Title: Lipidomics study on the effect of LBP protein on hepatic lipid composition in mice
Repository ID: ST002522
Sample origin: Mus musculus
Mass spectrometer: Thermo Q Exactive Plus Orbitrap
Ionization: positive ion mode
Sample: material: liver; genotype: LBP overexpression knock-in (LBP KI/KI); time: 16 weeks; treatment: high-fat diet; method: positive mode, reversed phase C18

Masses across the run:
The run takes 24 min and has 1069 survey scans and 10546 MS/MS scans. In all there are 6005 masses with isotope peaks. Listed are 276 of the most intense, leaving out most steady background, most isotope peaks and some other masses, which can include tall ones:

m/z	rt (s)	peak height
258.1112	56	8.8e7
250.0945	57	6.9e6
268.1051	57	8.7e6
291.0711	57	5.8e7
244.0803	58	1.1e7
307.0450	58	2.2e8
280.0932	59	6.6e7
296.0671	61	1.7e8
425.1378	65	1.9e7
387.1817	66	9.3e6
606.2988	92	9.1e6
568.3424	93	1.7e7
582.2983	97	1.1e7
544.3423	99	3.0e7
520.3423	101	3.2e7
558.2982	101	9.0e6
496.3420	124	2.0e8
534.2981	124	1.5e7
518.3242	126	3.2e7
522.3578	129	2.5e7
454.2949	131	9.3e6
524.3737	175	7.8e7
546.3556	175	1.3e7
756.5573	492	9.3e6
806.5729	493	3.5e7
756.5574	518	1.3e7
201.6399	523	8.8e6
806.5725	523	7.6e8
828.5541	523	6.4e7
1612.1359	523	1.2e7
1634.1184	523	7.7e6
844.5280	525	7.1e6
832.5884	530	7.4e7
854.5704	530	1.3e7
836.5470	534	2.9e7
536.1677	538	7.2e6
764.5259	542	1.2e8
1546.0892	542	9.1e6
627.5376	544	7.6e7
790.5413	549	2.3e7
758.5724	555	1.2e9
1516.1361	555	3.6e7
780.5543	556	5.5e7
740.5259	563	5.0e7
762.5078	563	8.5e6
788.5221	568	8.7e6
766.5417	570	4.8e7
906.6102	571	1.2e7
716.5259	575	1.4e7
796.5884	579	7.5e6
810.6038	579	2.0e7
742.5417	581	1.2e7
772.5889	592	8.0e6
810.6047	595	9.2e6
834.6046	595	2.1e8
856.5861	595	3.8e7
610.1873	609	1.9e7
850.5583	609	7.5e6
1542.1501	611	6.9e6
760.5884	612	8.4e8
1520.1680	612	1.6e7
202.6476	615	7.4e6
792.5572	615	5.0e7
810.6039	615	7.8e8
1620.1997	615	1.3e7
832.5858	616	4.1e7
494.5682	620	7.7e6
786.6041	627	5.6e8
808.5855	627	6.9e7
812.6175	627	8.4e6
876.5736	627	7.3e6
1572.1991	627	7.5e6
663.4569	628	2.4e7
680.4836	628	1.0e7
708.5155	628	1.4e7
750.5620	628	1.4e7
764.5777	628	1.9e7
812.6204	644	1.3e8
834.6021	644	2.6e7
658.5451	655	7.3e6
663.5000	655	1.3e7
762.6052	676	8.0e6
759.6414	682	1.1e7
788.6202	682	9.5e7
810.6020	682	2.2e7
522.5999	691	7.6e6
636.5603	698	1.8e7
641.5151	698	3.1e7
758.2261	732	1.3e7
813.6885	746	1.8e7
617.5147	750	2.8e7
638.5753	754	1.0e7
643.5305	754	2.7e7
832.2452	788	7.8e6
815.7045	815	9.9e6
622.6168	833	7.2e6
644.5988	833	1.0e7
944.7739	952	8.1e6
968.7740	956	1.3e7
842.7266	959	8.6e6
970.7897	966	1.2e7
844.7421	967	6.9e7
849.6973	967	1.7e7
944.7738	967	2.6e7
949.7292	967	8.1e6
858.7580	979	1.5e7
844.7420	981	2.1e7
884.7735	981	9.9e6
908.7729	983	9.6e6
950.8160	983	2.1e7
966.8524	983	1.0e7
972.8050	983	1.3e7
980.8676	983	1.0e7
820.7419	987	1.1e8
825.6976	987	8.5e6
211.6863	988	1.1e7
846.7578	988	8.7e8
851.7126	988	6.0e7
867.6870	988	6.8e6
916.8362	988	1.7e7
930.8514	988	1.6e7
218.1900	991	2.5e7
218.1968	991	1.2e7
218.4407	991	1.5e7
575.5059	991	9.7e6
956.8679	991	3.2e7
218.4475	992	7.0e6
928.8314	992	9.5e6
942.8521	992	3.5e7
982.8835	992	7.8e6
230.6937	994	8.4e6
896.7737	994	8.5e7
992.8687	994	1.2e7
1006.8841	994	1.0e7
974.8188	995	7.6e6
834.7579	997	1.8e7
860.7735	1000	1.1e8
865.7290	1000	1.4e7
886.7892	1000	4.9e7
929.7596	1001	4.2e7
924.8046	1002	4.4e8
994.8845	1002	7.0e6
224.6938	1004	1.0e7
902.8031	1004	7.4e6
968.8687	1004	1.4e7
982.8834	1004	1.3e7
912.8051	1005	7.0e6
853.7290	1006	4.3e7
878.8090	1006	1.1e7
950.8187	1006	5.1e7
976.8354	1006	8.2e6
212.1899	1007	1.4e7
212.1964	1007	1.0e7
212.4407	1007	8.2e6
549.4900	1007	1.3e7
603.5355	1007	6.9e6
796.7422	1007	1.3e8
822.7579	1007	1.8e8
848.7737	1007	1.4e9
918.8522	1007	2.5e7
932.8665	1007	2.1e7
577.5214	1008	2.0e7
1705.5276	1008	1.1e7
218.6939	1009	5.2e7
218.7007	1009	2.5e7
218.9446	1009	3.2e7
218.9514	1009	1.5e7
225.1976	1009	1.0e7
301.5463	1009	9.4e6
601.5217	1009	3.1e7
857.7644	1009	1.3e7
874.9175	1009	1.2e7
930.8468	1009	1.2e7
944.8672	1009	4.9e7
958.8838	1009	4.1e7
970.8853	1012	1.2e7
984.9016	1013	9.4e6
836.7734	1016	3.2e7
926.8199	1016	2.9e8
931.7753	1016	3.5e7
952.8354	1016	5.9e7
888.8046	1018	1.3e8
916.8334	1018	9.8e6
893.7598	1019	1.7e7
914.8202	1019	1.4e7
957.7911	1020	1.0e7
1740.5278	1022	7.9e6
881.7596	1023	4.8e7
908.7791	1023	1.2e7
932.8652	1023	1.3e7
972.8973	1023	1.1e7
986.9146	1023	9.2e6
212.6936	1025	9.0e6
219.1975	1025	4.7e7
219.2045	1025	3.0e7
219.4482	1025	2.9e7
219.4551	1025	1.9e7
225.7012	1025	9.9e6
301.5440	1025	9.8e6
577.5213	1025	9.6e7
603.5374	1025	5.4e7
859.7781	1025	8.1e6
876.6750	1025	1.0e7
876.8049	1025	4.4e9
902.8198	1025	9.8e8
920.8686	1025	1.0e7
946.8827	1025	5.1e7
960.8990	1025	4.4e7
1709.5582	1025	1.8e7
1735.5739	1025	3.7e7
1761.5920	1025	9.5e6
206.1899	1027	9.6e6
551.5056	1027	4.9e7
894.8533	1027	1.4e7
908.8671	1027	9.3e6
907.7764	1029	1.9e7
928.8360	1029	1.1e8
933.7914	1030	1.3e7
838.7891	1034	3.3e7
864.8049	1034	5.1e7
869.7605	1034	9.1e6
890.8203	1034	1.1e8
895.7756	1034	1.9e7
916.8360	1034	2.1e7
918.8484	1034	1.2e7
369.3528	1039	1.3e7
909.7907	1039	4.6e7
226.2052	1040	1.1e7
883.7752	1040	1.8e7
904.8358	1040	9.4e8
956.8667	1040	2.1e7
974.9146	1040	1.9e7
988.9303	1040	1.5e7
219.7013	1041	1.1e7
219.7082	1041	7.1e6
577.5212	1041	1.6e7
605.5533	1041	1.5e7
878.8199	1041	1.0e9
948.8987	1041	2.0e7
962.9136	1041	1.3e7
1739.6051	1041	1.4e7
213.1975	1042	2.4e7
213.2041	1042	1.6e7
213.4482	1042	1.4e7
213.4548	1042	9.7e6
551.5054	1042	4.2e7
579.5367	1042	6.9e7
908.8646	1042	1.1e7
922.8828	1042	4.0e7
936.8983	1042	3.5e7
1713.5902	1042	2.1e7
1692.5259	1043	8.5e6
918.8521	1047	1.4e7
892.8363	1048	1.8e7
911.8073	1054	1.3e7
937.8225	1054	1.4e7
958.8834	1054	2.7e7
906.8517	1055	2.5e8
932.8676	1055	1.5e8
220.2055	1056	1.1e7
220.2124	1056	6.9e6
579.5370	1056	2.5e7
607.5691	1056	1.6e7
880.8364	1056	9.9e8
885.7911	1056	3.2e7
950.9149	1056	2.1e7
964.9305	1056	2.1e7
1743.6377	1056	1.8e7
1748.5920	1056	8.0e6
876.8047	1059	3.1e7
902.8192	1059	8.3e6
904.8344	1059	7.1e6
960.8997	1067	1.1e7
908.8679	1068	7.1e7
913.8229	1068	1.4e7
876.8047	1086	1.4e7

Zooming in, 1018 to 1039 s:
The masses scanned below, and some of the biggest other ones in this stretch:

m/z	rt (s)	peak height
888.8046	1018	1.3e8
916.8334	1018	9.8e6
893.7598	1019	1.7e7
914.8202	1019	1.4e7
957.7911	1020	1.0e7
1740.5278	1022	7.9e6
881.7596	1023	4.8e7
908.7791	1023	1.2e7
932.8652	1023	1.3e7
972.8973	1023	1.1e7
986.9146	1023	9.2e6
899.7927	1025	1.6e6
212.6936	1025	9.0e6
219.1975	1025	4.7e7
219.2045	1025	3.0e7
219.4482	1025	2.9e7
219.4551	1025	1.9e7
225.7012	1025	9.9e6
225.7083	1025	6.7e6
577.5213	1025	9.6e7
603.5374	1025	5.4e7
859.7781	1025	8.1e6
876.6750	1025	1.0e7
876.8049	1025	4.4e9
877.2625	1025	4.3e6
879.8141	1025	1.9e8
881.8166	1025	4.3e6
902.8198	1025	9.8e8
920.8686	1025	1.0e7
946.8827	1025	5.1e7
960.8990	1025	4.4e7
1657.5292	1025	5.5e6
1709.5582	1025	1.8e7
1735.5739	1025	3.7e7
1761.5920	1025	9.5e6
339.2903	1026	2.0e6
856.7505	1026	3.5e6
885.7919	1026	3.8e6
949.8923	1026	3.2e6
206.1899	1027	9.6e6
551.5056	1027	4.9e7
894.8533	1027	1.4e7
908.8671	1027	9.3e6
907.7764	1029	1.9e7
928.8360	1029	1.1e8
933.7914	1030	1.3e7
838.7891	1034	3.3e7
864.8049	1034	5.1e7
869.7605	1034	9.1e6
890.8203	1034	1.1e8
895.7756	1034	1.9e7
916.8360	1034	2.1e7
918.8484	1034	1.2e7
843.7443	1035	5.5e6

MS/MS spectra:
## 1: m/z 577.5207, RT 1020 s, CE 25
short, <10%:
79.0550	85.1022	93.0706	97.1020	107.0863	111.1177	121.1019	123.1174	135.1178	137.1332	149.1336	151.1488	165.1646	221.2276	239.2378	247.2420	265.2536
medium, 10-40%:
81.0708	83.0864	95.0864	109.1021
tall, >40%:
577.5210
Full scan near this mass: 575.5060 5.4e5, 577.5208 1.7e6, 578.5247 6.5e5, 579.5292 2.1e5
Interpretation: The ion is C37H69O4+. Estimated probability 1.00. Likely class: Glycerolipids.
Assigned peaks: 79.0550 C6H7+; 81.0708 C6H9+; 83.0864 C6H11+; 85.1022 C6H13+; 93.0706 C7H9+; 95.0864 C7H11+; 97.1020 C7H13+; 107.0863 C8H11+; 109.1021 C8H13+; 111.1177 C8H15+; 121.1019 C9H13+; 123.1174 C9H15+; 135.1178 C10H15+; 137.1332 C10H17+; 149.1336 C11H17+; 151.1488 C11H19+; 165.1646 C12H21+; 221.2276 C16H29+; 577.5210 C37H69O4+ precursor

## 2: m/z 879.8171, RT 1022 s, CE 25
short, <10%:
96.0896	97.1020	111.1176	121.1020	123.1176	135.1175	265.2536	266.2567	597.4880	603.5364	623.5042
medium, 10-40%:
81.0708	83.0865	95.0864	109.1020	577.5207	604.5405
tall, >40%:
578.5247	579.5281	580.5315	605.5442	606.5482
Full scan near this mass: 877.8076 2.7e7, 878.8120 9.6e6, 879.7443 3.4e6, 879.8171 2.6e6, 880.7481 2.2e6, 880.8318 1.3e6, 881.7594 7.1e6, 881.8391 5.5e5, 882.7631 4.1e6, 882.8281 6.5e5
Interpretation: The ion is C54H107N2O6+. This ion alone may not settle the call. Estimated probability 0.97.
Assigned peaks: 81.0708 C6H9+; 83.0865 C6H11+; 95.0864 C7H11+; 97.1020 C7H13+; 109.1020 C8H13+; 111.1176 C8H15+; 121.1020 C9H13+; 123.1176 C9H15+; 135.1175 C10H15+; 577.5207 C32H69N2O6+; 597.4880 C34H65N2O6+; 603.5364 C34H71N2O6+; 605.5442 C38H71NO4+•; 606.5482 C38H72NO4+

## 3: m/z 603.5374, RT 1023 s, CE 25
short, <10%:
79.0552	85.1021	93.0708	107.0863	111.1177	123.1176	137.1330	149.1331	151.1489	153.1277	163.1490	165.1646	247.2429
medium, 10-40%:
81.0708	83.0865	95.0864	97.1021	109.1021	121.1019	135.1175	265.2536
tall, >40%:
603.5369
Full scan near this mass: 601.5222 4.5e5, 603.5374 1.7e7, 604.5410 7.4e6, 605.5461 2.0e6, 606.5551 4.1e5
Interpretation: The ion is C39H71O4+. Estimated probability 1.00. Likely class: Glycerolipids.
Assigned peaks: 79.0552 C6H7+; 81.0708 C6H9+; 83.0865 C6H11+; 85.1021 C6H13+; 93.0708 C7H9+; 95.0864 C7H11+; 97.1021 C7H13+; 107.0863 C8H11+; 109.1021 C8H13+; 111.1177 C8H15+; 121.1019 C9H13+; 123.1176 C9H15+; 135.1175 C10H15+; 137.1330 C10H17+; 149.1331 C11H17+; 151.1489 C11H19+; 153.1277 C10H17O+; 163.1490 C12H19+; 165.1646 C12H21+; 603.5369 C39H71O4+ precursor

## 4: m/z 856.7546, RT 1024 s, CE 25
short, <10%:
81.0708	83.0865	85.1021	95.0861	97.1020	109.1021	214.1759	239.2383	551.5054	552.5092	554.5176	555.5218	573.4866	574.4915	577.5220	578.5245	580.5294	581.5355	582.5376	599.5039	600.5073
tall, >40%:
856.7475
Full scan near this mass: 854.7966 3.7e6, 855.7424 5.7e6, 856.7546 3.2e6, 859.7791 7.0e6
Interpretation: Low-mass fragments fit 109.1021 C8H13+, 97.1020 C7H13+, 95.0861 C7H11+, 85.1021 C6H13+, 83.0865 C6H11+, 81.0708 C6H9+.

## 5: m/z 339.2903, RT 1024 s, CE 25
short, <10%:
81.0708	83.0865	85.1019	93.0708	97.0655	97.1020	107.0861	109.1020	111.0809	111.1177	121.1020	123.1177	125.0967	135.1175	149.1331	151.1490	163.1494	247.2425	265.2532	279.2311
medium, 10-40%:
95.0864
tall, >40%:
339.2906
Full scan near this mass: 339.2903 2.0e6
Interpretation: The ion is C21H39O3+. Estimated probability 1.00. Likely class: Glycerolipids. Possibly formed in the source.
Assigned peaks: 81.0708 C6H9+; 83.0865 C6H11+; 85.1019 C6H13+; 93.0708 C7H9+; 95.0864 C7H11+; 97.0655 C6H9O+; 97.1020 C7H13+; 107.0861 C8H11+; 109.1020 C8H13+; 111.0809 C7H11O+; 111.1177 C8H15+; 121.1020 C9H13+; 123.1177 C9H15+; 125.0967 C8H13O+; 135.1175 C10H15+; 149.1331 C11H17+ (C10H22O3 lost); 151.1490 C11H19+ (C10H20O3 lost); 163.1494 C12H19+ (C9H20O3 lost); 339.2906 C21H39O3+ precursor

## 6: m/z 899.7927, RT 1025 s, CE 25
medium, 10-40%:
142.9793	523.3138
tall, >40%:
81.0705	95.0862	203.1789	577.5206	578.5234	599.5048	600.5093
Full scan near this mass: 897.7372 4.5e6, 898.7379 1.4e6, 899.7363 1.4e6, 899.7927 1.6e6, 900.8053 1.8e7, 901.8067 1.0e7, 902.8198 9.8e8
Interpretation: The ion is C57H104NO6+. The selected precursor is its M+1 isotope peak.

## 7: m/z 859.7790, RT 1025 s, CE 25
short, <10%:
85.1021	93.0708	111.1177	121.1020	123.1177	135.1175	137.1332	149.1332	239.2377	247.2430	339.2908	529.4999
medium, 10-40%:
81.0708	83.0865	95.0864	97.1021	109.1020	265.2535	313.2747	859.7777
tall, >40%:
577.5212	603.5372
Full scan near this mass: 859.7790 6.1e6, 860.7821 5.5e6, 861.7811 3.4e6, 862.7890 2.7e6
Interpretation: The ion is C55H103O6+.

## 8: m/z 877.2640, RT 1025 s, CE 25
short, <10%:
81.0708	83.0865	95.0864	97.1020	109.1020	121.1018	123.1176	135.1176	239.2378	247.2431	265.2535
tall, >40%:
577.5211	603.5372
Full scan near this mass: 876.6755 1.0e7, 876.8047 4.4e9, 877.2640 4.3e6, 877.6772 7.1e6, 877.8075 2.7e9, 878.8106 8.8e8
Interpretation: Low-mass fragments fit 109.1020 C8H13+, 95.0864 C7H11+, 83.0865 C6H11+, 81.0708 C6H9+. The spectrum may be mixed.

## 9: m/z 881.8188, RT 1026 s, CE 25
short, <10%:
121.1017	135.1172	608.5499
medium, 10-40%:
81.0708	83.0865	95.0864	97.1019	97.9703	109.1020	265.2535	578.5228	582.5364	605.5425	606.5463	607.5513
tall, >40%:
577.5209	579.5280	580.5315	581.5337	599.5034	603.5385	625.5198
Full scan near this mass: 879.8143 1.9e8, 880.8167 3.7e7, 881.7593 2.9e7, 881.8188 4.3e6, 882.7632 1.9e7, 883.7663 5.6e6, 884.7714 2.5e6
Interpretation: Low-mass fragments fit 121.1017 C9H13+, 109.1020 C8H13+, 97.1019 C7H13+, 95.0864 C7H11+, 83.0865 C6H11+, 81.0708 C6H9+. The spectrum may be mixed.

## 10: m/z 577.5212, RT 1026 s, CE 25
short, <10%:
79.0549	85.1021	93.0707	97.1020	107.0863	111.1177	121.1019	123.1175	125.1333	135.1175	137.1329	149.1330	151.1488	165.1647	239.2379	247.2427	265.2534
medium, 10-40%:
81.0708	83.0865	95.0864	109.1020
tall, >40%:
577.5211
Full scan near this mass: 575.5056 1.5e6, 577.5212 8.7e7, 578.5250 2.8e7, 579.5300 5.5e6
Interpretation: The ion is C37H69O4+. Estimated probability 1.00. Likely class: Glycerolipids.
Assigned peaks: 79.0549 C6H7+; 81.0708 C6H9+; 83.0865 C6H11+; 85.1021 C6H13+; 93.0707 C7H9+; 95.0864 C7H11+; 97.1020 C7H13+; 107.0863 C8H11+; 109.1020 C8H13+; 111.1177 C8H15+; 121.1019 C9H13+; 123.1175 C9H15+; 125.1333 C9H17+; 135.1175 C10H15+; 137.1329 C10H17+; 149.1330 C11H17+; 151.1488 C11H19+; 165.1647 C12H21+; 577.5211 C37H69O4+ precursor

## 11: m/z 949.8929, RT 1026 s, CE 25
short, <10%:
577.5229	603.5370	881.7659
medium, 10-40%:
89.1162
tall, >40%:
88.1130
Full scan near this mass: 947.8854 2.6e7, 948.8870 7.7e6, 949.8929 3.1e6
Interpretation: The ion is C59H117N2O6+. This ion alone may not settle the call. Estimated probability 0.91.
Assigned peaks: 88.1130 C5H14N+; 577.5229 C37H69O4+; 603.5370 C34H71N2O6+

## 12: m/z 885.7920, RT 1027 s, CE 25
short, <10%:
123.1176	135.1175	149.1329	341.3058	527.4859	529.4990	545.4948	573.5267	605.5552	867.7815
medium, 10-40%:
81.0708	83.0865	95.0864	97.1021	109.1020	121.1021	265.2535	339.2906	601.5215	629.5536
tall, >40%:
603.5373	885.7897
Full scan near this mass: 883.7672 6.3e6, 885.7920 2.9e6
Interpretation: Low-mass fragments fit 135.1175 C10H15+, 123.1176 C9H15+, 121.1021 C9H13+, 109.1020 C8H13+, 97.1021 C7H13+, 95.0864 C7H11+, 83.0865 C6H11+, 81.0708 C6H9+.

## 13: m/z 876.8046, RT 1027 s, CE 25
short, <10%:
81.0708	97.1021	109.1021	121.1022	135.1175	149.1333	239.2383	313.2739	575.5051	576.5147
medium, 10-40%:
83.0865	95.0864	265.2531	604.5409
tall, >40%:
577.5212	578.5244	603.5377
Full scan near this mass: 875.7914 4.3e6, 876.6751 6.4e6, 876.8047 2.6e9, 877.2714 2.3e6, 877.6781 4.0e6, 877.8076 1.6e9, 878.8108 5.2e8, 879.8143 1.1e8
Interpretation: Appears at about the same time as scan 7, and together they fit one molecule, C55H102O6, as [M+H]+ there and [M+NH4]+ here. [M+NH4]+ of TG 52:2, C55H102O6 (rule-based lipid annotation). Only the total of carbons and double bonds is known.
Assigned peaks: 81.0708 C6H9+; 83.0865 C6H11+; 95.0864 C7H11+; 97.1021 C7H13+; 109.1021 C8H13+; 121.1022 C9H13+; 135.1175 C10H15+; 239.2383 C16H31O+; 603.5377 C39H71O4+

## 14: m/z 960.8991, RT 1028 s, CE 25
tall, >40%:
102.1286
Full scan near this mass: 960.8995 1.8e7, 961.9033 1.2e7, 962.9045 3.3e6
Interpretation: Tentative composition C61H118NO6+. Estimated probability 0.59.

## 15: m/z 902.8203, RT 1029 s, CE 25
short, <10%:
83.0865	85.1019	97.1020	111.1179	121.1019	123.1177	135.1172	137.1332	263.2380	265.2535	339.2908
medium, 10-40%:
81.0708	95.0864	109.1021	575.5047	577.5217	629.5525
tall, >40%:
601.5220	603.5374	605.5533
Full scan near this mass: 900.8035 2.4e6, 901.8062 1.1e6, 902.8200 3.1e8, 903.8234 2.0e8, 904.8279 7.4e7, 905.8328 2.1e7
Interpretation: triacylglycerol; TG 54:3; C57H104O6; [M+NH4]+. Sum composition; the individual chains are not resolved.
Assigned peaks: 81.0708 C6H9+; 83.0865 C6H11+; 95.0864 C7H11+; 97.1020 C7H13+; 109.1021 C8H13+; 121.1019 C9H13+; 123.1177 C9H15+; 135.1172 C10H15+; 577.5217 C37H69O4+; 601.5220 C39H69O4+; 603.5374 C39H71O4+; 605.5533 C39H73O4+

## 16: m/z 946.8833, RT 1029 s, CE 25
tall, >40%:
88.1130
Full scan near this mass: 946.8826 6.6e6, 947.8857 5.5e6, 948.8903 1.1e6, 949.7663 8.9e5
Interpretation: Tentative composition C60H116NO6+. Estimated probability 0.82. Likely class: Glycerolipids. A better scan would help confirm this.

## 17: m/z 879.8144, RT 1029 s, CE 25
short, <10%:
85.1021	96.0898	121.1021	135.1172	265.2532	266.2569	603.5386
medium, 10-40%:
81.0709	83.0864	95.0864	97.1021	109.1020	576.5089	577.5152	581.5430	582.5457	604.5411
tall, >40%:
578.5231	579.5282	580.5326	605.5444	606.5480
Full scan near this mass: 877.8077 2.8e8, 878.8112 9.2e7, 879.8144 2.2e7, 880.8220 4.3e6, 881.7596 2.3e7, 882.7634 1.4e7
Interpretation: The ion is C54H107N2O6+. This ion alone may not settle the call. Estimated probability 0.92.
Assigned peaks: 81.0709 C6H9+; 83.0864 C6H11+; 85.1021 C6H13+; 95.0864 C7H11+; 97.1021 C7H13+; 109.1020 C8H13+; 121.1021 C9H13+; 135.1172 C10H15+; 580.5326 C36H70NO4+; 605.5444 C38H71NO4+•

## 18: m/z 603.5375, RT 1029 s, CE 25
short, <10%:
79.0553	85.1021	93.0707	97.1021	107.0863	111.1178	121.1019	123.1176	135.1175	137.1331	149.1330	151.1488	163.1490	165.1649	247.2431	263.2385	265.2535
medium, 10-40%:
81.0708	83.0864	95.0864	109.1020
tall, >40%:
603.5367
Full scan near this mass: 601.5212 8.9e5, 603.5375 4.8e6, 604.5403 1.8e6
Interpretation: Elutes with scan 13, whose fragments include this mass, so it may be a piece broken off in the ion source. Without that clue: The ion is C39H71O4+. Estimated probability 1.00. Likely class: Glycerolipids.
Assigned peaks: 79.0553 C6H7+; 81.0708 C6H9+; 83.0864 C6H11+; 85.1021 C6H13+; 93.0707 C7H9+; 95.0864 C7H11+; 97.1021 C7H13+; 107.0863 C8H11+; 109.1020 C8H13+; 111.1178 C8H15+; 121.1019 C9H13+; 123.1176 C9H15+; 135.1175 C10H15+; 137.1331 C10H17+; 149.1330 C11H17+; 151.1488 C11H19+; 163.1490 C12H19+; 165.1649 C12H21+; 263.2385 C18H31O+; 603.5367 C39H71O4+ precursor

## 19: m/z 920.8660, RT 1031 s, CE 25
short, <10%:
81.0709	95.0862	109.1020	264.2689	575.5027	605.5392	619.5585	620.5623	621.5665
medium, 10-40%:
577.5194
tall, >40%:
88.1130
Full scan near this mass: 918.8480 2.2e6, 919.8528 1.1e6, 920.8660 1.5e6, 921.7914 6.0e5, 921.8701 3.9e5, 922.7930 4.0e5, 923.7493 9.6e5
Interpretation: Tentative composition C58H114NO6+. A better scan would help confirm this. Estimated probability 0.78.
Assigned peaks: 81.0709 C6H9+; 95.0862 C7H11+; 109.1020 C8H13+

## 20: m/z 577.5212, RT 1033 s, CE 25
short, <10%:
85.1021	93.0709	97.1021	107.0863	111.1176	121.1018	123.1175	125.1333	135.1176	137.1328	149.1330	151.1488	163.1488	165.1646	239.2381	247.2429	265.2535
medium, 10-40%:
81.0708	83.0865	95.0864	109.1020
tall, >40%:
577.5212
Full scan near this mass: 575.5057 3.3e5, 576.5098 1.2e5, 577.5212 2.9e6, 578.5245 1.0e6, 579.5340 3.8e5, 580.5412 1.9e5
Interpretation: Comes out with scan 15, which has this ion among its fragments, so it may be a piece broken off in the ion source. Without that clue: The ion is C37H69O4+. Estimated probability 1.00. Likely class: Glycerolipids.
Assigned peaks: 81.0708 C6H9+; 83.0865 C6H11+; 85.1021 C6H13+; 93.0709 C7H9+; 95.0864 C7H11+; 97.1021 C7H13+; 107.0863 C8H11+; 109.1020 C8H13+; 111.1176 C8H15+; 121.1018 C9H13+; 123.1175 C9H15+; 125.1333 C9H17+; 135.1176 C10H15+; 137.1328 C10H17+; 149.1330 C11H17+; 151.1488 C11H19+; 163.1488 C12H19+; 165.1646 C12H21+; 239.2381 C16H31O+; 577.5212 C37H69O4+ precursor

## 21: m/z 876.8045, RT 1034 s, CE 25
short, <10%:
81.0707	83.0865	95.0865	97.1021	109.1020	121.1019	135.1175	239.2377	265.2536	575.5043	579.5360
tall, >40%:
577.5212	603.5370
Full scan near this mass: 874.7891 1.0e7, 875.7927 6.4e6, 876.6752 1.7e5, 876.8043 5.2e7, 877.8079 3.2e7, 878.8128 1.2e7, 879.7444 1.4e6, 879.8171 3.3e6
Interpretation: Appears at about the same time as scan 7, and the two masses fit one molecule, C55H102O6, as [M+H]+ there and [M+NH4]+ here. Level 3: TG 52:2 | C55H102O6 | [M+NH4]+. Sum composition; the individual chains are not resolved.
Assigned peaks: 81.0707 C6H9+; 95.0865 C7H11+; 109.1020 C8H13+

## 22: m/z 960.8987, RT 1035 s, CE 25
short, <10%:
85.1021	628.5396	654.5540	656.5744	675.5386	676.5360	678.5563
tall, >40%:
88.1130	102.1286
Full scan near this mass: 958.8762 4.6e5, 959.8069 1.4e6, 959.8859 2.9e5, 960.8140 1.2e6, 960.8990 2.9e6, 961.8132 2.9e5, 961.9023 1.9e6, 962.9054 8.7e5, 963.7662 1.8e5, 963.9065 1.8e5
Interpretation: The ion is C61H118NO6+. Estimated probability 0.97. Likely class: Glycerolipids. A better scan would help confirm this.
Assigned peaks: 85.1021 C6H13+

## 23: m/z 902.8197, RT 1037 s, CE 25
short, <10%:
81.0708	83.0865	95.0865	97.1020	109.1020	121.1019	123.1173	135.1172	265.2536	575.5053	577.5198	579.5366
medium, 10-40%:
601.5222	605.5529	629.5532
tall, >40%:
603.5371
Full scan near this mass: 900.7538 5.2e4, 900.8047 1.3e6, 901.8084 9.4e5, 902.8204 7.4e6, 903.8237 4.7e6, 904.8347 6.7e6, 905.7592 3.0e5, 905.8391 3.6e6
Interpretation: Level 3: TG 54:3 | C57H104O6 | [M+NH4]+.
Assigned peaks: 81.0708 C6H9+; 83.0865 C6H11+; 95.0865 C7H11+; 97.1020 C7H13+; 109.1020 C8H13+; 121.1019 C9H13+; 135.1172 C10H15+; 601.5222 C39H69O4+; 629.5532 C41H73O4+

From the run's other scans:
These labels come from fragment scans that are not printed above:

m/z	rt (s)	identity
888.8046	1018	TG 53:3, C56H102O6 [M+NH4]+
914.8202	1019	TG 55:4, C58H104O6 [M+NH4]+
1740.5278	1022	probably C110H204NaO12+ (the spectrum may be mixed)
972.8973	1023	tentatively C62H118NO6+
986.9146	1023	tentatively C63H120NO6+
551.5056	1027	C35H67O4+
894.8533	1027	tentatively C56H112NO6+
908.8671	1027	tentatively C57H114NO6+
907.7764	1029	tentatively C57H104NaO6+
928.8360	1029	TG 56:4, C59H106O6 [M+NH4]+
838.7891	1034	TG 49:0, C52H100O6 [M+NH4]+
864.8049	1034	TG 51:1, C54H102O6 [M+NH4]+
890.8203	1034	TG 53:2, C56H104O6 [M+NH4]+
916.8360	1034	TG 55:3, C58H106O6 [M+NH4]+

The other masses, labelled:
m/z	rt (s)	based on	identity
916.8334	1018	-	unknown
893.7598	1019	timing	probably [M+Na]+ of the molecule that gives 888.8046 (TG 53:3)
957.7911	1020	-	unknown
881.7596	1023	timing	probably [M+Na]+ of the molecule that gives 876.8049 (TG 52:2)
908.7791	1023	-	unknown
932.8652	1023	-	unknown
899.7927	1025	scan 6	perhaps an isotope peak of C57H104NO6+
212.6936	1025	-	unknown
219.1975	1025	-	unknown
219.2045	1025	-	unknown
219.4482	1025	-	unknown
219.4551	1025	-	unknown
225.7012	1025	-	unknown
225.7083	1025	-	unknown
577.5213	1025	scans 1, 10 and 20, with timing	C37H69O4+, probably an in-source fragment of the molecule that gives 902.8198 (TG 54:3)
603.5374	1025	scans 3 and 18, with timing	C39H71O4+, probably an in-source fragment of the molecule that gives 876.8049 (TG 52:2)
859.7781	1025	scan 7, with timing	probably [M+H]+ of the molecule that gives 876.8049 (TG 52:2)
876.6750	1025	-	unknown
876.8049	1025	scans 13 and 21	TG 52:2, C55H102O6 [M+NH4]+
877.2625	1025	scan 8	unknown
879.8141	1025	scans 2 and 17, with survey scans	probably an isotope peak of 876.8049, and not the ion that its scan alone suggests
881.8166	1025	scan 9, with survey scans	probably an isotope peak of 876.8049
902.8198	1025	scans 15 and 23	TG 54:3, C57H104O6 [M+NH4]+
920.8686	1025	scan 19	tentatively C58H114NO6+
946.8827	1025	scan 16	tentatively C60H116NO6+
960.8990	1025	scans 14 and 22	tentatively C61H118NO6+
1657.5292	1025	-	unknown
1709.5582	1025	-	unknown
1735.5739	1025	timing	probably [2M+NH4]+ of the molecule that gives 876.8049 (TG 52:2)
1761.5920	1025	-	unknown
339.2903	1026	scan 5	C21H39O3+
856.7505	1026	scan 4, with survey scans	probably an isotope peak of 855.7440
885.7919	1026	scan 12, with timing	probably [M+H]+ of the molecule that gives 902.8198 (TG 54:3)
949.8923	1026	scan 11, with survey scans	probably an isotope peak of 946.8827, and not the ion that its scan alone suggests
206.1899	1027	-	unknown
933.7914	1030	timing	probably [M+Na]+ of the molecule that gives 928.8360 (TG 56:4)
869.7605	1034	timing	probably [M+Na]+ of the molecule that gives 864.8049 (TG 51:1)
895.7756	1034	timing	probably [M+Na]+ of the molecule that gives 890.8203 (TG 53:2)
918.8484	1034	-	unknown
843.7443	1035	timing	probably [M+Na]+ of the molecule that gives 838.7891 (TG 49:0)

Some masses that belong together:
- At 1018 s, 2 masses probably come from one molecule, TG 53:3 (C56H102O6): 888.8046 [M+NH4]+ and 893.7598 [M+Na]+.
- At 1025 s, 5 masses probably come from one molecule, TG 52:2 (C55H102O6): 876.8049 [M+NH4]+, 859.7781 [M+H]+, 881.7596 [M+Na]+, 1735.5739 [2M+NH4]+ and 603.5374 fragment.
- At 1025 s, 3 masses probably come from one molecule, TG 54:3 (C57H104O6): 902.8198 [M+NH4]+, 885.7919 [M+H]+ and 577.5213 fragment.
- At 1029 s, 2 masses probably come from one molecule, TG 56:4 (C59H106O6): 928.8360 [M+NH4]+ and 933.7914 [M+Na]+.
- At 1034 s, 2 masses probably come from one molecule, TG 53:2 (C56H104O6): 890.8203 [M+NH4]+ and 895.7756 [M+Na]+.
- At 1034 s, 2 masses probably come from one molecule, TG 51:1 (C54H102O6): 864.8049 [M+NH4]+ and 869.7605 [M+Na]+.
- At 1034 s, 2 masses probably come from one molecule, TG 49:0 (C52H100O6): 838.7891 [M+NH4]+ and 843.7443 [M+Na]+.